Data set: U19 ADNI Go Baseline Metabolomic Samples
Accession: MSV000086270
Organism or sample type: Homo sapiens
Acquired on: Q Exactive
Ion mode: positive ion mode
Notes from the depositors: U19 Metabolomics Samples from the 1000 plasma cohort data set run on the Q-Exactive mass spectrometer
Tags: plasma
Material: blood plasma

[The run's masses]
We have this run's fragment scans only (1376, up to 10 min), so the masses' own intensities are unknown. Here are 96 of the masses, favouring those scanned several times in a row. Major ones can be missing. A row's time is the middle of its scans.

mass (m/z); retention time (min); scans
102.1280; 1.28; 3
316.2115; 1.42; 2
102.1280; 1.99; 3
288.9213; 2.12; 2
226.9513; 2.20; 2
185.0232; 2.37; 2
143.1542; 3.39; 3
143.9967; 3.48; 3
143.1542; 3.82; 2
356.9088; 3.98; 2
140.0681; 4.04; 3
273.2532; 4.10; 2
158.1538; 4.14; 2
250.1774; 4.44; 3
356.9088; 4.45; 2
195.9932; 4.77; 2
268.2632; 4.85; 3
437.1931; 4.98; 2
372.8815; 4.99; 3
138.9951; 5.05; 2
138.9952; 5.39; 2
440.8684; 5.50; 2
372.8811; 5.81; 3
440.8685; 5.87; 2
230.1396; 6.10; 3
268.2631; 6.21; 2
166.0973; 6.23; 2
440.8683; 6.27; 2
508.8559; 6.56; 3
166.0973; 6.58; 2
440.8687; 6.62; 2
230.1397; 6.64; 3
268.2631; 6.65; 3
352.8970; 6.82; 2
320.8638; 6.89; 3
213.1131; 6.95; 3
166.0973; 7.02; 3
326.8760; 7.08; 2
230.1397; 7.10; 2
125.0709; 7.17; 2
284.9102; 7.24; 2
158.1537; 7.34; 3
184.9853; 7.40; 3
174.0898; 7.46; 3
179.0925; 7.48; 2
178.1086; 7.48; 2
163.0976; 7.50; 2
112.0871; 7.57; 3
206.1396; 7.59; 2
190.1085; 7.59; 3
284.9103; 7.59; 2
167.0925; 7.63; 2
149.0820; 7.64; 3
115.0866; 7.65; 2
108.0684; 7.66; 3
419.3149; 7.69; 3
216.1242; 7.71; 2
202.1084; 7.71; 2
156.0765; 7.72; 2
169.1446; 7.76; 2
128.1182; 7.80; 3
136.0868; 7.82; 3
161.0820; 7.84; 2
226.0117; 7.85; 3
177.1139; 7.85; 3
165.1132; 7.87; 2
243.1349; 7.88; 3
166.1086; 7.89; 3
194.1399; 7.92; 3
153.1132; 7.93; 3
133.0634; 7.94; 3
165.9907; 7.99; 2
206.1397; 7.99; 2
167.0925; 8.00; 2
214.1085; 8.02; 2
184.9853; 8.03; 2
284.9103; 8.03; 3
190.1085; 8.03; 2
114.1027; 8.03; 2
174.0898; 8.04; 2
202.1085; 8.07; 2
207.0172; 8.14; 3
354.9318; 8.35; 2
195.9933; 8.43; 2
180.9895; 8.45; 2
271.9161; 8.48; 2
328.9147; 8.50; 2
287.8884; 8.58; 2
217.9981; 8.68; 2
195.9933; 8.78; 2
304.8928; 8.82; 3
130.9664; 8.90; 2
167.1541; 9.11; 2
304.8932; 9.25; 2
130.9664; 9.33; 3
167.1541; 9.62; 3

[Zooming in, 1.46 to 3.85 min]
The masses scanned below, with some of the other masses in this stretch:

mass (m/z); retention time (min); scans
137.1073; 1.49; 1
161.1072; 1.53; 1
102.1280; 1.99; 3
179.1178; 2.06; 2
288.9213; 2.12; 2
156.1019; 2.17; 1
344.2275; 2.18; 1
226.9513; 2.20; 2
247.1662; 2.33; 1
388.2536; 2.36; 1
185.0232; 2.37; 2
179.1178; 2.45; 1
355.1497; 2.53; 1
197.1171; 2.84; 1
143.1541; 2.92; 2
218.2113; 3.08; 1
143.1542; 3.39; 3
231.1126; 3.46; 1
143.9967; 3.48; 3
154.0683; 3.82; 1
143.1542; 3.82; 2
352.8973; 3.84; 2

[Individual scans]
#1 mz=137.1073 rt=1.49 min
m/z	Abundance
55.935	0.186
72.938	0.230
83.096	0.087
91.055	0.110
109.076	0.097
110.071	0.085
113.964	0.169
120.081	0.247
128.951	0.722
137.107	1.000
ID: Ion formula C8H13N2+; adduct and structure open. May be an in-source fragment.

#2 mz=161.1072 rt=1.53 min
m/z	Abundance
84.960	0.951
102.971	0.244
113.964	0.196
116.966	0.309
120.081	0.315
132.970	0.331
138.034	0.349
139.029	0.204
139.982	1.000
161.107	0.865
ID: Ion formula C10H13N2+; adduct and structure open. Another ion of the same compound would help confirm this. Much of the strong signal is not assigned to this ion.

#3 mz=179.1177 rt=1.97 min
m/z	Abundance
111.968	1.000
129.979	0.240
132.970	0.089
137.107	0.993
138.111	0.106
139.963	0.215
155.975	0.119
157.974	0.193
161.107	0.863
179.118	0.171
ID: Ion formula C10H15N2O+; adduct and structure open.

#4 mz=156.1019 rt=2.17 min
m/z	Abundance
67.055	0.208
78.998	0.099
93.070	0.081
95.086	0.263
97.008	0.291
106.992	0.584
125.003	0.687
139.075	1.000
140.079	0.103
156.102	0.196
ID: Ion formula C8H14NO2+; adduct and structure open.

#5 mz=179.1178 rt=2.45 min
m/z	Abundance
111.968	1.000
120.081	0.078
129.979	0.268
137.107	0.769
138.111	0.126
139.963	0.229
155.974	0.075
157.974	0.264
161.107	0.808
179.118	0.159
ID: Ion formula C10H15N2O+; adduct and structure open. Much of the strong signal is not assigned to this ion.

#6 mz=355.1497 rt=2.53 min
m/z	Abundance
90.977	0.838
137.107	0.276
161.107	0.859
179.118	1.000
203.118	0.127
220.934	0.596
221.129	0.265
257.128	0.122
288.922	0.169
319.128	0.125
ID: Neutral losses: 2 H2O to 319.128, C6H8O6 to 179.118. By mass alone: 161.107 C10H13N2+, 137.107 C8H13N2+.

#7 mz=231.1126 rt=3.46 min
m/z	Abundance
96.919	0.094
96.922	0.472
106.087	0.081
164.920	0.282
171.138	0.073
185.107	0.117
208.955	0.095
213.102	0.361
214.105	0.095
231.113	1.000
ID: Ion formula probably C13H15N2O2+.

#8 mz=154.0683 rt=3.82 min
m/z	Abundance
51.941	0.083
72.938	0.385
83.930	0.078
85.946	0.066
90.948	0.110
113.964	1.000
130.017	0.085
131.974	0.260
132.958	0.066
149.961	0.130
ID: No annotation.

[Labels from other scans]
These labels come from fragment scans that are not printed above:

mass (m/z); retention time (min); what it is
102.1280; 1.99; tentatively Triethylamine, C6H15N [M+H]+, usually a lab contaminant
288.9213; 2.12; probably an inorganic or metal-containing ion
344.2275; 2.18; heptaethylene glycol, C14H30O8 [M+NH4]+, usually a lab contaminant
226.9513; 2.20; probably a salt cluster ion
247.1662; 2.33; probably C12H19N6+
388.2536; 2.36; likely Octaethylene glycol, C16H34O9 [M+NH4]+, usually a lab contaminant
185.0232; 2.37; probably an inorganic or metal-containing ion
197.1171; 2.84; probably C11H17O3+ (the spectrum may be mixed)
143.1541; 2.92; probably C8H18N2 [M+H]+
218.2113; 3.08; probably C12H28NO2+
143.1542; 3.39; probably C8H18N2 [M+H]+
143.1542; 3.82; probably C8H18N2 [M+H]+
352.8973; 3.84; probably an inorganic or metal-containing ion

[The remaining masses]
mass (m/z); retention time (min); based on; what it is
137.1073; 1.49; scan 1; probably C8H13N2+
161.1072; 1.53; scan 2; probably C10H13N2+ (the spectrum may be mixed)
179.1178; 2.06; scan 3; probably C10H15N2O+
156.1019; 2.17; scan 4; probably C8H14NO2+
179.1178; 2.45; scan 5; probably C10H15N2O+ (the spectrum may be mixed)
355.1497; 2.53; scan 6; not assigned
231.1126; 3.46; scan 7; tentatively C13H15N2O2+
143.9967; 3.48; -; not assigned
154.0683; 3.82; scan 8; not assigned